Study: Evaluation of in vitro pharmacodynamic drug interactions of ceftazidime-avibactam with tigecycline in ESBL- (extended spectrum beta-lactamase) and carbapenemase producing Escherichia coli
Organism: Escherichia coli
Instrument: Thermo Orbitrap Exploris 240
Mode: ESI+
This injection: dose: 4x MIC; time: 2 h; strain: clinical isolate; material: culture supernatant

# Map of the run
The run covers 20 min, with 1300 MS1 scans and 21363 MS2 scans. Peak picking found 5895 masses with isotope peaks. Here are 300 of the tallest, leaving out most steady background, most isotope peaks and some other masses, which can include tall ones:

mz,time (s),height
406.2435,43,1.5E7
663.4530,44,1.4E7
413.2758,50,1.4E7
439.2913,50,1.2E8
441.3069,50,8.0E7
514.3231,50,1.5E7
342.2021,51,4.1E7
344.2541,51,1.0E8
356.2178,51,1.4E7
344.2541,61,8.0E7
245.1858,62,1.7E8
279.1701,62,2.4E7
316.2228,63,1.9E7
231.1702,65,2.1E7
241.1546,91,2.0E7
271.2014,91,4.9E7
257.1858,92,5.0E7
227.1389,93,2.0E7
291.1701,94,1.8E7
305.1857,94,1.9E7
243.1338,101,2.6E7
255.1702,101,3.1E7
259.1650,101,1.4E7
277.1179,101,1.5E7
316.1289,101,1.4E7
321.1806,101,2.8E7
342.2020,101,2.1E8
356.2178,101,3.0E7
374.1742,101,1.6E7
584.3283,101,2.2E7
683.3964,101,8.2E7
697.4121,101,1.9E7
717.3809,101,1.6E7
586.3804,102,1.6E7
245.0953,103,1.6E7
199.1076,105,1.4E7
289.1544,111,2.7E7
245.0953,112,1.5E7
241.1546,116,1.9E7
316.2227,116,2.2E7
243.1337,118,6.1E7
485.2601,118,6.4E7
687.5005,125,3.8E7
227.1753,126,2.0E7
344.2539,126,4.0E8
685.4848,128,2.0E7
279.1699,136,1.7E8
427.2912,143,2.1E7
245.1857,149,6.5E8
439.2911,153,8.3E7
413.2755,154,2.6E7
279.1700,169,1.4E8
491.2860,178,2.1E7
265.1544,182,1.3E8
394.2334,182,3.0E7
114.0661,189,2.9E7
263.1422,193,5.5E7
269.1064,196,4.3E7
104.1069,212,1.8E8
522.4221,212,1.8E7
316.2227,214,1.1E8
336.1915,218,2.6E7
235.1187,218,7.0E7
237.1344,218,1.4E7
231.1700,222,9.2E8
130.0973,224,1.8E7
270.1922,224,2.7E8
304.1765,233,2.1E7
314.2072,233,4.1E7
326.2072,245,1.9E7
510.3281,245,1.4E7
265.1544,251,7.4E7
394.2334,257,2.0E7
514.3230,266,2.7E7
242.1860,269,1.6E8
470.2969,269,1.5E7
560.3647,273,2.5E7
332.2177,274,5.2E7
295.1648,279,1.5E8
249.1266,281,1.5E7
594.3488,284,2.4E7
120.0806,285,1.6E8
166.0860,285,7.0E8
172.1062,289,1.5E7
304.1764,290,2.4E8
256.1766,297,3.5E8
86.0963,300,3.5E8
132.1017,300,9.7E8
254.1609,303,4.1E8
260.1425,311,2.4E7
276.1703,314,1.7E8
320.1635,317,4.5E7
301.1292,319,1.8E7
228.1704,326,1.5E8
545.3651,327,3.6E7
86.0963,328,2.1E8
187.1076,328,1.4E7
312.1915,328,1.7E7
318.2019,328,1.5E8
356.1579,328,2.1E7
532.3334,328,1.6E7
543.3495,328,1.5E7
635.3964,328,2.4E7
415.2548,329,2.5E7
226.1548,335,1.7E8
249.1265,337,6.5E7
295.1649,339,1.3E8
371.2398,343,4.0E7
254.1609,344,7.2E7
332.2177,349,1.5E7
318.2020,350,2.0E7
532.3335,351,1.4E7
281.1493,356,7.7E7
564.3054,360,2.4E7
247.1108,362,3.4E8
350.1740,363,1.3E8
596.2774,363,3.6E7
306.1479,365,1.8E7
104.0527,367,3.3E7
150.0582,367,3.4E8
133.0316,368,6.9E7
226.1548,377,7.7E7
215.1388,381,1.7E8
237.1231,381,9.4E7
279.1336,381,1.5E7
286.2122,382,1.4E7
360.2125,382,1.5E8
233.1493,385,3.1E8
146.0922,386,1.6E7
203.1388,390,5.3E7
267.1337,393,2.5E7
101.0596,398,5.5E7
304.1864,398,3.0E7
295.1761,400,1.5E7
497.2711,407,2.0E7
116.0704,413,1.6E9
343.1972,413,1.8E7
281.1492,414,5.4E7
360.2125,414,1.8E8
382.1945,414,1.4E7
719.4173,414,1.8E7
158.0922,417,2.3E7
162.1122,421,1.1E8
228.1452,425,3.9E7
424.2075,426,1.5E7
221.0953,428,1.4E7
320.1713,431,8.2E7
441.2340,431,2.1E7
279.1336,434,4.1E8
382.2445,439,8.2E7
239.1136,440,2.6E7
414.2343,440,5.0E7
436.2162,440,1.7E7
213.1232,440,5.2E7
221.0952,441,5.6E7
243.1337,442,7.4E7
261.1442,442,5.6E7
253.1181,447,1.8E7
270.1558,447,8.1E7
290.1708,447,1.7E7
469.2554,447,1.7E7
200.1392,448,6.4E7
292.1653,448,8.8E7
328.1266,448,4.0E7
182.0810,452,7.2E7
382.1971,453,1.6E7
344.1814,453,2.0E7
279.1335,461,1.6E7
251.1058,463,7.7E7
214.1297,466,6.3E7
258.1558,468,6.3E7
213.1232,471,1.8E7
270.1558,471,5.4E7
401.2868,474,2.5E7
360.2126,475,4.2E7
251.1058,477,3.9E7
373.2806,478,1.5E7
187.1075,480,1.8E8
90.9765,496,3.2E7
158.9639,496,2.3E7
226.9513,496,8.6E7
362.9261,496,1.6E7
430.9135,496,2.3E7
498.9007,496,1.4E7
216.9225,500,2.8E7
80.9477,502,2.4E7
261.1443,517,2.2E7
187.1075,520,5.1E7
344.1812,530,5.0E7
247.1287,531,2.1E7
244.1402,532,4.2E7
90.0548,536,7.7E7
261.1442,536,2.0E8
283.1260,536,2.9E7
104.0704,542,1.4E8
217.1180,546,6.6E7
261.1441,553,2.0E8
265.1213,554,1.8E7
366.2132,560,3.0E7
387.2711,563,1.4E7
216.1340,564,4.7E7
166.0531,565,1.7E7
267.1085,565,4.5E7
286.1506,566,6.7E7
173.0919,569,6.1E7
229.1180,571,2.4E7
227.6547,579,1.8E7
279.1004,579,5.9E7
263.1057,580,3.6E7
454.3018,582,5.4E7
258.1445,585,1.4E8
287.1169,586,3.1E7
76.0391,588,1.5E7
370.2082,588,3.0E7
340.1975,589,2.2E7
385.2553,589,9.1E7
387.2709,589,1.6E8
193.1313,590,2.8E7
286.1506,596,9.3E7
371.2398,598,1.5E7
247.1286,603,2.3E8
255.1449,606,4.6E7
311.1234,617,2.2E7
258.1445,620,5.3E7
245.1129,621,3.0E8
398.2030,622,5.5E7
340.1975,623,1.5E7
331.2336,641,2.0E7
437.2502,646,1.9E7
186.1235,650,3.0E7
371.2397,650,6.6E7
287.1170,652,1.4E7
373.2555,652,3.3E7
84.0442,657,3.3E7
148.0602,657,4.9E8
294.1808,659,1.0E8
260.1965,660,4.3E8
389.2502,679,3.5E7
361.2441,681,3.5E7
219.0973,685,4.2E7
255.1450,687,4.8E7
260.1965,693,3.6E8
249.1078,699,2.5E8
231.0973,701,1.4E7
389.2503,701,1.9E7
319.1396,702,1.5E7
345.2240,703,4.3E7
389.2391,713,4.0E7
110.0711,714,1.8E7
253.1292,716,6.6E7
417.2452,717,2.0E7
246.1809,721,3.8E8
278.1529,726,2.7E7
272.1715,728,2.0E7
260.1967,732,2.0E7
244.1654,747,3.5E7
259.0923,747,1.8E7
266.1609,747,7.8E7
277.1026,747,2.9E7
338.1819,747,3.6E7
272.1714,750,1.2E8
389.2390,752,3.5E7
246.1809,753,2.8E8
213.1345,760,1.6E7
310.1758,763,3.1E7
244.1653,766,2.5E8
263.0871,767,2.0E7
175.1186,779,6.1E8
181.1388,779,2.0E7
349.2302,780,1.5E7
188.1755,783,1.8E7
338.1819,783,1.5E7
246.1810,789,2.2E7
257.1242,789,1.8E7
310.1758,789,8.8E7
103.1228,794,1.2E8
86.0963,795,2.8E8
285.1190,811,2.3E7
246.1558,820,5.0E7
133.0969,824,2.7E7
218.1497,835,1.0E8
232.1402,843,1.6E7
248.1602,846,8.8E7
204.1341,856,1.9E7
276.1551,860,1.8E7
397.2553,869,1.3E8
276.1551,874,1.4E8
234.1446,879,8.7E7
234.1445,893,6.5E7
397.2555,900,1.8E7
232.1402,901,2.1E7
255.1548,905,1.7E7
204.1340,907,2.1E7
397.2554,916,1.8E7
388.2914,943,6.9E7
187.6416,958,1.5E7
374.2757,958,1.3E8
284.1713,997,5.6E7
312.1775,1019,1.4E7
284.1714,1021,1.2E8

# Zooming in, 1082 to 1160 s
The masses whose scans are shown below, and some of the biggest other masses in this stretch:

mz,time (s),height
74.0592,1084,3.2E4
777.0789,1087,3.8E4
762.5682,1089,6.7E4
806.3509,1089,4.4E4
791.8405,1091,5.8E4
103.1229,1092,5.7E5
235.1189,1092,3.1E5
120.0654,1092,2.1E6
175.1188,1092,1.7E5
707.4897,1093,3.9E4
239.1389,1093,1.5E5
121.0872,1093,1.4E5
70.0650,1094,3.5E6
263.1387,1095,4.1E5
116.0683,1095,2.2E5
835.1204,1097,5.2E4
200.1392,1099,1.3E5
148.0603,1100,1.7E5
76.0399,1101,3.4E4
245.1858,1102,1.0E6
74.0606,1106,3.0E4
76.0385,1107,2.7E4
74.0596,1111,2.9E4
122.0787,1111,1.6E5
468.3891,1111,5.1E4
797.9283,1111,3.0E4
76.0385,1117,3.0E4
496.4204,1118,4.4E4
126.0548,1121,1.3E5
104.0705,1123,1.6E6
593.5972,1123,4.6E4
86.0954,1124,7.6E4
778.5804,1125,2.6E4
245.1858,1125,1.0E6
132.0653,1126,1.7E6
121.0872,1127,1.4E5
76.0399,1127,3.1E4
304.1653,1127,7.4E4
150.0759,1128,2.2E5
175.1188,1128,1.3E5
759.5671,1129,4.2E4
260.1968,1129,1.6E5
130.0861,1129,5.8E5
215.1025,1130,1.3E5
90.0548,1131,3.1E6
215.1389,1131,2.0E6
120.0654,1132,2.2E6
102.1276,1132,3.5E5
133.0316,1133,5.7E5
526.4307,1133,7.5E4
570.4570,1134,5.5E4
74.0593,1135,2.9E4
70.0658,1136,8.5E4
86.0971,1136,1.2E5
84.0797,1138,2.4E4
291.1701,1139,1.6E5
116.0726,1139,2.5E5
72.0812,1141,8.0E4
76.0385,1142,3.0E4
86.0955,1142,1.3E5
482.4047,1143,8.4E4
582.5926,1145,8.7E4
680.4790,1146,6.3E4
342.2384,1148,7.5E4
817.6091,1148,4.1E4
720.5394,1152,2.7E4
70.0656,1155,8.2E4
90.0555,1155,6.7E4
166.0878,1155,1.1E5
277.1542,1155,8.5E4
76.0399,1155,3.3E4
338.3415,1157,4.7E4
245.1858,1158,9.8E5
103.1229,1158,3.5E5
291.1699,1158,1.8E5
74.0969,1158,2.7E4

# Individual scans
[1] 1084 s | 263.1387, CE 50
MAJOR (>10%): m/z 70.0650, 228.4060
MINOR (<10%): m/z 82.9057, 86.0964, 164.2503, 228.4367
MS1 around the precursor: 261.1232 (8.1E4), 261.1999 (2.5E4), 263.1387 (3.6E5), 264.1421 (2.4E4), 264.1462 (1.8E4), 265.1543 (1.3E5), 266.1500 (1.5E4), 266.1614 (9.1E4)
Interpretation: Fragment formulas: 86.0964 C5H12N+, 70.0650 C4H8N+. Ion formula probably C14H19N2O3+. (p = 0.52).
Structure candidates for C14H18N2O3 [M+H]+, most likely first: Prolylyphenylalanine, O=C(O)C(Cc1ccccc1)NC(=O)C1CCCN1: 0.29 | something else: 0.71

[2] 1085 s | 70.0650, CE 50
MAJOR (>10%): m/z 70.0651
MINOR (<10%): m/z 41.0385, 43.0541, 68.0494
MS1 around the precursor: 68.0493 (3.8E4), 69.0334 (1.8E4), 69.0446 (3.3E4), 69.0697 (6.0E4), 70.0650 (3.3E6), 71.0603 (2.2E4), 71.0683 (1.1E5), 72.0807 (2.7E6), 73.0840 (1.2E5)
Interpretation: Assigned product ions: 43.0541 C3H7+, 41.0385 C3H5+. Composition C4H8N+; not identified further. (p = 0.99)

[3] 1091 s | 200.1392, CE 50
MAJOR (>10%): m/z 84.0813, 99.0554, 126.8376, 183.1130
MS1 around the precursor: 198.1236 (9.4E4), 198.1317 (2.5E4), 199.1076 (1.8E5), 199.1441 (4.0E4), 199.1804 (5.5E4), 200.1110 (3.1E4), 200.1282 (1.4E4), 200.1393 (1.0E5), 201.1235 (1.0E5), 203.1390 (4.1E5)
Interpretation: Fragments: 183.1130 C9H15N2O2+, 99.0554 C4H7N2O+, 84.0813 C5H10N+. Likely formula C9H17N3O2 ([M+H]+, ion C9H18N3O2+). (p = 0.79).
Structure candidates for C9H17N3O2 [M+H]+, most likely first: 4-(1-aminopropan-2-yl)-3-methyl-1,4-diazepane-2,5-dione, CC(CN)N1C(=O)CCNC(=O)C1C: 0.10 | 3-(4-aminobutyl)-6-methylpiperazine-2,5-dione, CC1NC(=O)C(CCCCN)NC1=O: 0.04 | something else: 0.86

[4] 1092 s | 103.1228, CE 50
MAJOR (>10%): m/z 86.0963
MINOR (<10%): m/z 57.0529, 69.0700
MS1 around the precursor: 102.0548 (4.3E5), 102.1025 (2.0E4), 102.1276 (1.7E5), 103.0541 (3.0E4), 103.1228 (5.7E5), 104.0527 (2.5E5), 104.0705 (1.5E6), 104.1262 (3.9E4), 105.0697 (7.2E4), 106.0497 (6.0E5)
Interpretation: Likely Cadaverine, NCCCCCN (C5H14N2, [M+H]+). (p = 0.86).
Structure candidates for C5H14N2 [M+H]+, most likely first: Cadaverine, NCCCCCN: 0.86 | something else: 0.14

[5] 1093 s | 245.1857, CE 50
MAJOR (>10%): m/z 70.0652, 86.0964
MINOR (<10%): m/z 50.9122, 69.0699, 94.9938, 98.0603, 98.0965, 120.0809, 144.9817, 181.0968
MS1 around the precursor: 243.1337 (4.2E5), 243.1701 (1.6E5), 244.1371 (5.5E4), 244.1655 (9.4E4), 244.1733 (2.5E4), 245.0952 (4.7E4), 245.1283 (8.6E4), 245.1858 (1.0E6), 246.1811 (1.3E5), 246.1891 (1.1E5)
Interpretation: Fragment formulas: 120.0809 C8H10N+, 86.0964 C5H12N+, 70.0652 C4H8N+, 69.0699 C5H9+. Tentatively H-Leu-Ile-OH, CCC(C)C(NC(=O)C(N)CC(C)C)C(=O)O or a related isomer (C12H24N2O3, [M+H]+). (p = 0.57) Likely class: Carboxylic acids and derivatives.

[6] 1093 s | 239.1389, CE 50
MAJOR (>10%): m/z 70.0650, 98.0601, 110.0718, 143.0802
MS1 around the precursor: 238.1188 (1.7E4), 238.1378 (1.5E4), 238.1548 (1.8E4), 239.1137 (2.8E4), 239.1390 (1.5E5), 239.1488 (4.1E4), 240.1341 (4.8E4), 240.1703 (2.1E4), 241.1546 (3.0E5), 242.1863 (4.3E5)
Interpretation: Assigned ions: 98.0601 C5H8NO+, 70.0650 C4H8N+. Ion formula probably C12H19N2O3+. (p = 0.54)

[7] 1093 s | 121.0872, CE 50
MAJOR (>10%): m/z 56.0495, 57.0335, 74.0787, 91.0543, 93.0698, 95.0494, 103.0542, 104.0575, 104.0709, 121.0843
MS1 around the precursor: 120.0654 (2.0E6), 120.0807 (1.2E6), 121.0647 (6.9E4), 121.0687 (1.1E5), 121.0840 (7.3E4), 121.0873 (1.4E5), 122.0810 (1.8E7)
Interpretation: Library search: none. Formula: undetermined. Small ions: 93.0698 C7H9+, 91.0543 C7H7+, 56.0495 C3H6N+. The spectrum may be mixed.

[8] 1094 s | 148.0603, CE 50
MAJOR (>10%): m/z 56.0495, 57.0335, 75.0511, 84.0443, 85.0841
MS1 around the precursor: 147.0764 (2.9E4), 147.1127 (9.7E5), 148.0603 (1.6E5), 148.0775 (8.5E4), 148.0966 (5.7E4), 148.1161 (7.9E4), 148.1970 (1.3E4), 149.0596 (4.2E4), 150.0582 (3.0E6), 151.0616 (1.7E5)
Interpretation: Peaks explained: 84.0443 C4H6NO+, 57.0335 C3H5O+, 56.0495 C3H6N+. Likely formula C5H9NO4 ([M+H]+, ion C5H10NO4+). (p = 0.88) The spectrum may be mixed.
Structure candidates for C5H9NO4 [M+H]+, most likely first: glutamic acid, NC(CCC(=O)O)C(=O)O: 0.48 | 4-Hydroxyglutamate semialdehyde, NC(CC(O)C=O)C(=O)O: 0.05 | 2-amino-3-(3-hydroxyoxiran-2-yl)propanoic acid, NC(CC1OC1O)C(=O)O: 0.05 | something else: 0.42

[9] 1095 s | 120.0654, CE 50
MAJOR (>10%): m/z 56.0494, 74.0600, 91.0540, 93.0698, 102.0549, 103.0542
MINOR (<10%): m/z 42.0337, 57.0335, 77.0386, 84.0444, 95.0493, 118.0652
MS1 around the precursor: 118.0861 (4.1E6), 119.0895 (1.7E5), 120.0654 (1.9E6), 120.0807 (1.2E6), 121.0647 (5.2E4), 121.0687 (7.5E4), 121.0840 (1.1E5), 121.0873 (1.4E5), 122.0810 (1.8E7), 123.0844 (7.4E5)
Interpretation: Fragments: 102.0549 C4H8NO2+, 74.0600 C3H8NO+, 56.0494 C3H6N+. Composition C4H10NO3+; not identified further.

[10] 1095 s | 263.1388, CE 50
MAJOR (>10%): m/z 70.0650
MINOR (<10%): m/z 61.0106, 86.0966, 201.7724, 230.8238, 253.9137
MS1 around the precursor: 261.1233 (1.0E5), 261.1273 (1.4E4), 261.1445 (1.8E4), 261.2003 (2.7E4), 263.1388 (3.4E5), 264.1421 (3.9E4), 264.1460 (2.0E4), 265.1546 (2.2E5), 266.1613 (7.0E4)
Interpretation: Likely formula C14H18N2O3 ([M+H]+, ion C14H19N2O3+). This scan alone may not settle the call. (p = 0.91).
Structure candidates for C14H18N2O3 [M+H]+, most likely first: Prolylyphenylalanine, O=C(O)C(Cc1ccccc1)NC(=O)C1CCCN1: 0.29 | something else: 0.71

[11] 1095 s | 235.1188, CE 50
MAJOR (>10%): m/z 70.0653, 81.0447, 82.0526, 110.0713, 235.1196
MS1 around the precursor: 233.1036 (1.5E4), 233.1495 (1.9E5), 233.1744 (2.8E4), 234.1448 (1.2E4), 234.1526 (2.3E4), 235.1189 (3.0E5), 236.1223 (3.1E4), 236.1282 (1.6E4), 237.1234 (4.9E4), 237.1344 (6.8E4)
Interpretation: Assigned product ions: 110.0713 C5H8N3+, 81.0447 C4H5N2+, 70.0653 C4H8N+. Likely Cyclo(his-pro), O=C1C(Cc2cnc[nH]2)N=C(O)C2CCCN12 (C11H14N4O2, [M+H]+). (p = 0.85).
Structure candidates for C11H14N4O2 [M+H]+, most likely first: Cyclo(his-pro), O=C1C(Cc2cnc[nH]2)N=C(O)C2CCCN12: 0.85 | something else: 0.15

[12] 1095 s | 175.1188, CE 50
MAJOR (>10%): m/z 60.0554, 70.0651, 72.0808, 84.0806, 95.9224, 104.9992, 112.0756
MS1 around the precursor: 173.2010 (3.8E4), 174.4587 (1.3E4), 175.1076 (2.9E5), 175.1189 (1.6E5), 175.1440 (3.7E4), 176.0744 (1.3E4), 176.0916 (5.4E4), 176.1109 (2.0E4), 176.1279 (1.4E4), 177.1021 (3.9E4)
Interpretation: Assigned product ions: 84.0806 C5H10N+, 72.0808 C4H10N+, 70.0651 C4H8N+. Likely Arginine, NC(N)=NCCCC(N)C(=O)O (C6H14N4O2, [M+H]+). (p = 0.74) The spectrum may be mixed.
Structure candidates for C6H14N4O2 [M+H]+, most likely first: Arginine, NC(N)=NCCCC(N)C(=O)O: 0.74 | something else: 0.26

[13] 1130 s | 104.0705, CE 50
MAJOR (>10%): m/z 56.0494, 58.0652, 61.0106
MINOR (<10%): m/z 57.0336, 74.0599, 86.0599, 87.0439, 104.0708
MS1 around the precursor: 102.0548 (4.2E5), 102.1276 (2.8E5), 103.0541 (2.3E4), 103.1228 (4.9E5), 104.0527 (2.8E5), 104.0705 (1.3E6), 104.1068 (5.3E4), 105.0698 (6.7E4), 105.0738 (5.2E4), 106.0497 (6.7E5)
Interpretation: Likely formula C4H9NO2 ([M+H]+, ion C4H10NO2+). (p = 0.86).
Structure candidates for C4H9NO2 [M+H]+, most likely first: (3-aminooxetan-3-yl)methanol, NC1(CO)COC1: 0.11 | something else: 0.89

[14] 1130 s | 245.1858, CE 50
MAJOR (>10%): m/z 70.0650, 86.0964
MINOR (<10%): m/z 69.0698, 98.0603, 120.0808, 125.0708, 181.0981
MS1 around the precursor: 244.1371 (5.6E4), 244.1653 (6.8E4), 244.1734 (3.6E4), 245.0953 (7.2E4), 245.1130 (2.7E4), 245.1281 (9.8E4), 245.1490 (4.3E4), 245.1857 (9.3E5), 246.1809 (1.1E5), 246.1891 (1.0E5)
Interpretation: Fragment formulas: 120.0808 C8H10N+, 86.0964 C5H12N+, 70.0650 C4H8N+, 69.0698 C5H9+. Tentatively H-Leu-Ile-OH, CCC(C)C(NC(=O)C(N)CC(C)C)C(=O)O or a related isomer (C12H24N2O3, [M+H]+). (p = 0.57)

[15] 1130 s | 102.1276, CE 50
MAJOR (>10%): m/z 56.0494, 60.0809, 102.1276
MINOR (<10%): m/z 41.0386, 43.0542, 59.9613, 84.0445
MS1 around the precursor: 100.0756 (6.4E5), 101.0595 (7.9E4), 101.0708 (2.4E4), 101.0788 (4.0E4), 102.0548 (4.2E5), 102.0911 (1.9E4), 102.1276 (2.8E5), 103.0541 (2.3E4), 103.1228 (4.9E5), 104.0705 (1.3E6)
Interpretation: Likely formula C6H15N ([M+H]+, ion C6H16N+). The spectrum may be mixed.

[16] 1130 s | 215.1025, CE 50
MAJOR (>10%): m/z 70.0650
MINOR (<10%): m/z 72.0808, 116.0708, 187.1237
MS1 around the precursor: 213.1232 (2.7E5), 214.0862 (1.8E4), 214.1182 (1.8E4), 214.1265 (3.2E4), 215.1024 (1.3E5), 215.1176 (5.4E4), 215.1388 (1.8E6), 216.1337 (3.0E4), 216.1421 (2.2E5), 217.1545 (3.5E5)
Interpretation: Likely formula C9H14N2O4 ([M+H]+, ion C9H15N2O4+). (p = 0.88) Likely class: Carboxylic acids and derivatives. The spectrum may be mixed.

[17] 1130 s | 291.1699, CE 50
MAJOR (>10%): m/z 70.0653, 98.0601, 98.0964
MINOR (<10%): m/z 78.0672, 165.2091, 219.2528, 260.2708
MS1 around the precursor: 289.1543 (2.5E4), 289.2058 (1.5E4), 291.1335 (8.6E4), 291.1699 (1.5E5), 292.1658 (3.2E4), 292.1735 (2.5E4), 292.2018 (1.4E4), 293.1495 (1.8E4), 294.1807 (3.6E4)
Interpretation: Fragments: 98.0964 C6H12N+, 98.0601 C5H8NO+. Tentatively ethyl piperidinoacetylaminobenzoate, CCOC(=O)c1ccc(NC(=O)CN2CCCCC2)cc1 or a related isomer (C16H22N2O3, [M+H]+). (p = 0.52). Likely class: Benzene and substituted derivatives.
Structure candidates for C16H22N2O3 [M+H]+, most likely first: ethyl piperidinoacetylaminobenzoate, CCOC(=O)c1ccc(NC(=O)CN2CCCCC2)cc1: 0.41 | CN1CCCCC1C(=O)NC(Cc1ccccc1)C(=O)O: 0.05 | something else: 0.54

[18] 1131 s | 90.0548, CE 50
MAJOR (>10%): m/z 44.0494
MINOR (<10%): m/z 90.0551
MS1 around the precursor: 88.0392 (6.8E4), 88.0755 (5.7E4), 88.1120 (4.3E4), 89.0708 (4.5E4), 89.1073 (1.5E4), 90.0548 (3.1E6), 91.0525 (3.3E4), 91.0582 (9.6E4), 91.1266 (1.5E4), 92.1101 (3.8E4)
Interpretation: [M+H]+ of C3H7NO2; best candidate, uncertain: Alanine, CC(N)C(=O)O. (p = 0.51).
Structure candidates for C3H7NO2 [M+H]+, most likely first: Alanine, CC(N)C(=O)O: 0.51 | Sarcosine, CNCC(=O)O: 0.13 | something else: 0.36

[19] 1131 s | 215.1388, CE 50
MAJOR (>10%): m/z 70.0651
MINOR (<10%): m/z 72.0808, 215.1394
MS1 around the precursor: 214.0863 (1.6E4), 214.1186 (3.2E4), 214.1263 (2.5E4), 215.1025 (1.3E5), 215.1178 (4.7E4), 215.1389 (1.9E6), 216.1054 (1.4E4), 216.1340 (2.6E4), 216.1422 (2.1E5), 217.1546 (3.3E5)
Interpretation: Likely H-Pro-Val-OH, CC(C)C(NC(=O)C1CCCN1)C(=O)O or a close isomer (C10H18N2O3, [M+H]+). (p = 0.78) Likely class: Carboxylic acids and derivatives.

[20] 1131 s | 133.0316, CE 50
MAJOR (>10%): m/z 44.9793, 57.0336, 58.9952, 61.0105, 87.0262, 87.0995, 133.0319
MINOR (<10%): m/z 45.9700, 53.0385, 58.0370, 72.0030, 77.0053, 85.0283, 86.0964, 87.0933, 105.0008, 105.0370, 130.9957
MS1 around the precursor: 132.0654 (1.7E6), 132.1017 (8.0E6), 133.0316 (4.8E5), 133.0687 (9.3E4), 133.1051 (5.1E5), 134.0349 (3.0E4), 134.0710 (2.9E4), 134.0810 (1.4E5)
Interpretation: Fragments: 87.0262 C4H7S+, 61.0105 C2H5S+, 58.9952 C2H3S+, 57.0336 C3H5O+, 53.0385 C4H5+, 44.9793 CHS+. Likely formula C5H8O2S ([M+H]+, ion C5H9O2S+). (p = 0.72) The spectrum may be mixed.
Structure candidates for C5H8O2S [M+H]+, most likely first: 3-methylsulfanyloxolan-2-one, CSC1CCOC1=O: 0.19 | something else: 0.81

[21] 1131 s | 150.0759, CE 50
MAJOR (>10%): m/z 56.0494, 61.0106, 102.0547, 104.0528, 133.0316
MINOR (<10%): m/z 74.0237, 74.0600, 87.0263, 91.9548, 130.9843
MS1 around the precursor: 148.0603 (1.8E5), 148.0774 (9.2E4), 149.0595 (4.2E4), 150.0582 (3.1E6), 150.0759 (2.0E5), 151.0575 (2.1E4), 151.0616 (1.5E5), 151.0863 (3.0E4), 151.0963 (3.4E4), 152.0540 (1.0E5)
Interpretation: Peaks explained: 102.0547 C4H8NO2+, 74.0237 C2H4NO2+, 56.0494 C3H6N+. Likely formula C5H11NO4 ([M+H]+, ion C5H12NO4+). Much of the strong signal is not assigned to this ion. The spectrum may be mixed.

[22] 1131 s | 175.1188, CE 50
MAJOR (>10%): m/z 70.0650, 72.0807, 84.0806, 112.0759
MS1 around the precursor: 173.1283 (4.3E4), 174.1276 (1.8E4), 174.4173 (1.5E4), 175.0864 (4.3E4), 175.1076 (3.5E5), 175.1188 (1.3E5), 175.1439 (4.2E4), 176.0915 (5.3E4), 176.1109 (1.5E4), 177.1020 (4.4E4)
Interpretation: Assigned ions: 84.0806 C5H10N+, 72.0807 C4H10N+, 70.0650 C4H8N+. Likely Arginine, NC(N)=NCCCC(N)C(=O)O (C6H14N4O2, [M+H]+). (p = 0.74) The spectrum may be mixed.
Structure candidates for C6H14N4O2 [M+H]+, most likely first: Arginine, NC(N)=NCCCC(N)C(=O)O: 0.74 | something else: 0.26

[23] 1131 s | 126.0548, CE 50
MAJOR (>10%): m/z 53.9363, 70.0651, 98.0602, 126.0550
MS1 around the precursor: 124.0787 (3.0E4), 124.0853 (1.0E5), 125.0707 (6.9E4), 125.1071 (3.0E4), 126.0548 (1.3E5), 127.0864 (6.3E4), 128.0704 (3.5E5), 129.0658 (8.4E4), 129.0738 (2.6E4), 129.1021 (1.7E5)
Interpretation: Peaks explained: 98.0602 C5H8NO+, 70.0651 C4H8N+. Likely formula C6H7NO2 ([M+H]+, ion C6H8NO2+). (p = 0.72)

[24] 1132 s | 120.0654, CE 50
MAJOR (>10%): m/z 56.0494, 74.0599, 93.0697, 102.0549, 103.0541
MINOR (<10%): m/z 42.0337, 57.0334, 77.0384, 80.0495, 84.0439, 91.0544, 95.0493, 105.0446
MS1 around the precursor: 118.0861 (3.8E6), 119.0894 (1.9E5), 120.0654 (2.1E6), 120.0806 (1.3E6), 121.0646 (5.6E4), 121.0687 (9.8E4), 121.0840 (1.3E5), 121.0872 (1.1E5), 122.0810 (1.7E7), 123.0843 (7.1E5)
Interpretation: Fragment formulas: 74.0599 C3H8NO+, 56.0494 C3H6N+. Composition C4H10NO3+; not identified further. (p = 1.00)

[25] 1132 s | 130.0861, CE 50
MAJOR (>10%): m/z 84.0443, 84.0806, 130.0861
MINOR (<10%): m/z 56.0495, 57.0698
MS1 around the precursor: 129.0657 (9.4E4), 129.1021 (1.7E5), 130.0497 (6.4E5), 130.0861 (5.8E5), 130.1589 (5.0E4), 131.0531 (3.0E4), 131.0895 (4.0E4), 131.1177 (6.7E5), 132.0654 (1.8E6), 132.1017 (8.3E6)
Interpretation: Fragments: 84.0806 C5H10N+, 84.0443 C4H6NO+, 56.0495 C3H6N+. [M+H]+ of C6H11NO2; best candidate, uncertain: Pipecolic acid, O=C(O)C1CCCCN1. (p = 0.70) The spectrum may be mixed.
Structure candidates for C6H11NO2 [M+H]+, most likely first: Pipecolic acid, O=C(O)C1CCCCN1: 0.70 | something else: 0.30

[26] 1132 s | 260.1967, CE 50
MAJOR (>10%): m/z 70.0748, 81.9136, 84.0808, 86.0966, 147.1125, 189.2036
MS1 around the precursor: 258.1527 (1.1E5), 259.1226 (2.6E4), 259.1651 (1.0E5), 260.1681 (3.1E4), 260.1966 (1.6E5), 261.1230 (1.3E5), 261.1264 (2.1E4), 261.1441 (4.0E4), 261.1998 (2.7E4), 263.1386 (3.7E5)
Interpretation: Fragments: 147.1125 C6H15N2O2+, 86.0966 C5H12N+, 84.0808 C5H10N+. Ion formula probably C12H26N3O3+. (p = 0.59)

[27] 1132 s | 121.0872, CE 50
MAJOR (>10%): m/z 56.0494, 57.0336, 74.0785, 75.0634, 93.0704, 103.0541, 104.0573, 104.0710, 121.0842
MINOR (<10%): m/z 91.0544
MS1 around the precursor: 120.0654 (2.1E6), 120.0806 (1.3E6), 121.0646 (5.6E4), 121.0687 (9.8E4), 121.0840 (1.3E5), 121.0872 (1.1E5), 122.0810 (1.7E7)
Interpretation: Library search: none. Formula: undetermined. Small ions: 91.0544 C7H7+, 56.0494 C3H6N+. The spectrum may be mixed.

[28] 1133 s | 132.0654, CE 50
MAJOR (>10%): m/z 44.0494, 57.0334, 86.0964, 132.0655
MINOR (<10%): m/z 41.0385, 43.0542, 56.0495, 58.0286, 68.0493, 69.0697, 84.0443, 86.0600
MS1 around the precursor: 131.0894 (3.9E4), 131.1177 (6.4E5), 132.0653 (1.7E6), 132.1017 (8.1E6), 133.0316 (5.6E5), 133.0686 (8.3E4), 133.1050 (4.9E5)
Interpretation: Assigned ions: 86.0600 C4H8NO+, 58.0286 C2H4NO+, 57.0334 C3H5O+, 56.0495 C3H6N+, 44.0494 C2H6N+. Composition C5H10NO3+; not identified further. Much of the strong signal is not assigned to this ion. The spectrum may be mixed.

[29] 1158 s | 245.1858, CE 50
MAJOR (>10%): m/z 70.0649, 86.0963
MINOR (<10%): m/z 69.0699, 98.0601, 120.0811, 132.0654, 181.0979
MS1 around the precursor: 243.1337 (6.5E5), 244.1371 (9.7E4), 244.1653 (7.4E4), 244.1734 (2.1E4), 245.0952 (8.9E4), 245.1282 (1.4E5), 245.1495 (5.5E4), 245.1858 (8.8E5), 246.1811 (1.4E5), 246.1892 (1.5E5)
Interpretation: Tentatively H-Leu-Ile-OH, CCC(C)C(NC(=O)C(N)CC(C)C)C(=O)O or a related isomer (C12H24N2O3, [M+H]+). (p = 0.57)

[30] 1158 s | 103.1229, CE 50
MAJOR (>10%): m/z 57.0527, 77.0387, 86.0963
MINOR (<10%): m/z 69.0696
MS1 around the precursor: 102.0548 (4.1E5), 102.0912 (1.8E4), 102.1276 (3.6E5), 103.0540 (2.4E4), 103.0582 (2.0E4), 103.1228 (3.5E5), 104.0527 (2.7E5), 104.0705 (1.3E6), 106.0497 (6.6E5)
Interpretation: Likely Cadaverine, NCCCCCN (C5H14N2, [M+H]+). (p = 0.86). Likely class: Organonitrogen compounds.
Structure candidates for C5H14N2 [M+H]+, most likely first: Cadaverine, NCCCCCN: 0.86 | something else: 0.14

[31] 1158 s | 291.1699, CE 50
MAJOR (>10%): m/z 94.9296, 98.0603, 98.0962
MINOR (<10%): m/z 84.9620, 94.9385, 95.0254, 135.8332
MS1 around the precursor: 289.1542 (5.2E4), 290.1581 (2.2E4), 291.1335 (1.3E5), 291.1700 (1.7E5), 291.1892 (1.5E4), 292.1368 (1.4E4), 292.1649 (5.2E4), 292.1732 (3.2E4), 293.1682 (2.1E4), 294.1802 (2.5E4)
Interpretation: Likely formula C16H22N2O3 ([M+H]+, ion C16H23N2O3+). This scan alone may not settle the call. (p = 0.78).
Structure candidates for C16H22N2O3 [M+H]+, most likely first: ethyl piperidinoacetylaminobenzoate, CCOC(=O)c1ccc(NC(=O)CN2CCCCC2)cc1: 0.38 | something else: 0.62

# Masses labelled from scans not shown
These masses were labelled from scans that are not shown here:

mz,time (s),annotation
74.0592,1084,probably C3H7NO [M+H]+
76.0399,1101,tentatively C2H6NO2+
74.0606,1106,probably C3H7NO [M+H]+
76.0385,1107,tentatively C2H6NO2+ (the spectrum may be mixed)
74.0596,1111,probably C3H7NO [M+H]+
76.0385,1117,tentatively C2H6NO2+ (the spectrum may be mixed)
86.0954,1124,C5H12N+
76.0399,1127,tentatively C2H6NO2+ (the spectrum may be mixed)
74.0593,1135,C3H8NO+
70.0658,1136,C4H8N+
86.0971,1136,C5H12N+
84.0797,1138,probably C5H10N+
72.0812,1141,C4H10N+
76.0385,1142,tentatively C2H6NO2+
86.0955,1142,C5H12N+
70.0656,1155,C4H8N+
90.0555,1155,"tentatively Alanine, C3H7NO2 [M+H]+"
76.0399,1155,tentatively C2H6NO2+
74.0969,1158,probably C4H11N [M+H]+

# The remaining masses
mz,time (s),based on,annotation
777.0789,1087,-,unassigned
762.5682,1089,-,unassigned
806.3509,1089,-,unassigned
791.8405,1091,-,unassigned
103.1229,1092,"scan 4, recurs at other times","likely Cadaverine, C5H14N2 [M+H]+ (perhaps background, or a peak's tail)"
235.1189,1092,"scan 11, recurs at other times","likely Cyclo(his-pro), C11H14N4O2 [M+H]+ (perhaps background, or a peak's tail)"
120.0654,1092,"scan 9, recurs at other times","probably C4H10NO3+ (perhaps background, or a peak's tail)"
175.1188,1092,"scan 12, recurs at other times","likely Arginine, C6H14N4O2 [M+H]+ (the spectrum may be mixed) (perhaps background, or a peak's tail)"
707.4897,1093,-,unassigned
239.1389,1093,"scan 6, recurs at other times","tentatively C12H19N2O3+ (perhaps background, or a peak's tail)"
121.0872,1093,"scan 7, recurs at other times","unassigned (perhaps background, or a peak's tail)"
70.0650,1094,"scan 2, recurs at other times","C4H8N+ (perhaps background, or a peak's tail)"
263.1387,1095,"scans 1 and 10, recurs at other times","probably C14H18N2O3 [M+H]+ (perhaps background, or a peak's tail)"
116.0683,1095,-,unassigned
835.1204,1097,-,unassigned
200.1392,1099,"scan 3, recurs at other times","probably C9H17N3O2 [M+H]+ (perhaps background, or a peak's tail)"
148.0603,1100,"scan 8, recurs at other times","probably C5H9NO4 [M+H]+ (the spectrum may be mixed) (perhaps background, or a peak's tail)"
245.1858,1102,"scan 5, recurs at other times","tentatively H-Leu-Ile-OH or an isomer, C12H24N2O3 [M+H]+ (perhaps background, or a peak's tail)"
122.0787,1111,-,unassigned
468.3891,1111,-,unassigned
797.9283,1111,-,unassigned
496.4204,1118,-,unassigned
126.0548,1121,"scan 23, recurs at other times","probably C6H7NO2 [M+H]+ (perhaps background, or a peak's tail)"
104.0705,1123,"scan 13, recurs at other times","probably C4H9NO2 [M+H]+ (perhaps background, or a peak's tail)"
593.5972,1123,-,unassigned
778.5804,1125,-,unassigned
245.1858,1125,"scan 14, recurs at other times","tentatively H-Leu-Ile-OH or an isomer, C12H24N2O3 [M+H]+ (perhaps background, or a peak's tail)"
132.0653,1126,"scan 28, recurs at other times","probably C5H10NO3+ (the spectrum may be mixed) (perhaps background, or a peak's tail)"
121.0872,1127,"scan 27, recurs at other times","unassigned (perhaps background, or a peak's tail)"
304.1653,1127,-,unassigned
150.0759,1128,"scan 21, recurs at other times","probably C5H11NO4 [M+H]+ (the spectrum may be mixed) (perhaps background, or a peak's tail)"
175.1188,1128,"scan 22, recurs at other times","likely Arginine, C6H14N4O2 [M+H]+ (the spectrum may be mixed) (perhaps background, or a peak's tail)"
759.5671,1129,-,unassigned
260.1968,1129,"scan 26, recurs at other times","tentatively C12H26N3O3+ (perhaps background, or a peak's tail)"
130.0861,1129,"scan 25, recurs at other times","tentatively Pipecolic acid, C6H11NO2 [M+H]+ (the spectrum may be mixed) (perhaps background, or a peak's tail)"
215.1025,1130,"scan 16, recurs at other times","probably C9H14N2O4 [M+H]+ (the spectrum may be mixed) (perhaps background, or a peak's tail)"
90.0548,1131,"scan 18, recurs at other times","tentatively Alanine, C3H7NO2 [M+H]+ (perhaps background, or a peak's tail)"
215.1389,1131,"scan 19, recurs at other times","likely H-Pro-Val-OH or an isomer, C10H18N2O3 [M+H]+ (perhaps background, or a peak's tail)"
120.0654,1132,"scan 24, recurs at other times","C4H10NO3+ (perhaps background, or a peak's tail)"
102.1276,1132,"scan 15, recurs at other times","probably C6H15N [M+H]+ (the spectrum may be mixed) (perhaps background, or a peak's tail)"
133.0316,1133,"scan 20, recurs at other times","probably C5H8O2S [M+H]+ (the spectrum may be mixed) (perhaps background, or a peak's tail)"
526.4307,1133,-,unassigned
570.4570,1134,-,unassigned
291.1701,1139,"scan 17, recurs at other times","tentatively ethyl piperidinoacetylaminobenzoate or an isomer, C16H22N2O3 [M+H]+ (perhaps background, or a peak's tail)"
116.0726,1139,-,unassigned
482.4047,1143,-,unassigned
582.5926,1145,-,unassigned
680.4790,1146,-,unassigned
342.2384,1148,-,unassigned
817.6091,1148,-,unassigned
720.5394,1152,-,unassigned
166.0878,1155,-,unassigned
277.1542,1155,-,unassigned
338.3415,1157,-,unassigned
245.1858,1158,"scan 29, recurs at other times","tentatively H-Leu-Ile-OH or an isomer, C12H24N2O3 [M+H]+ (perhaps background, or a peak's tail)"
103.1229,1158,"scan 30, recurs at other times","likely Cadaverine, C5H14N2 [M+H]+ (perhaps background, or a peak's tail)"
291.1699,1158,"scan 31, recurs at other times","probably C16H22N2O3 [M+H]+ (perhaps background, or a peak's tail)"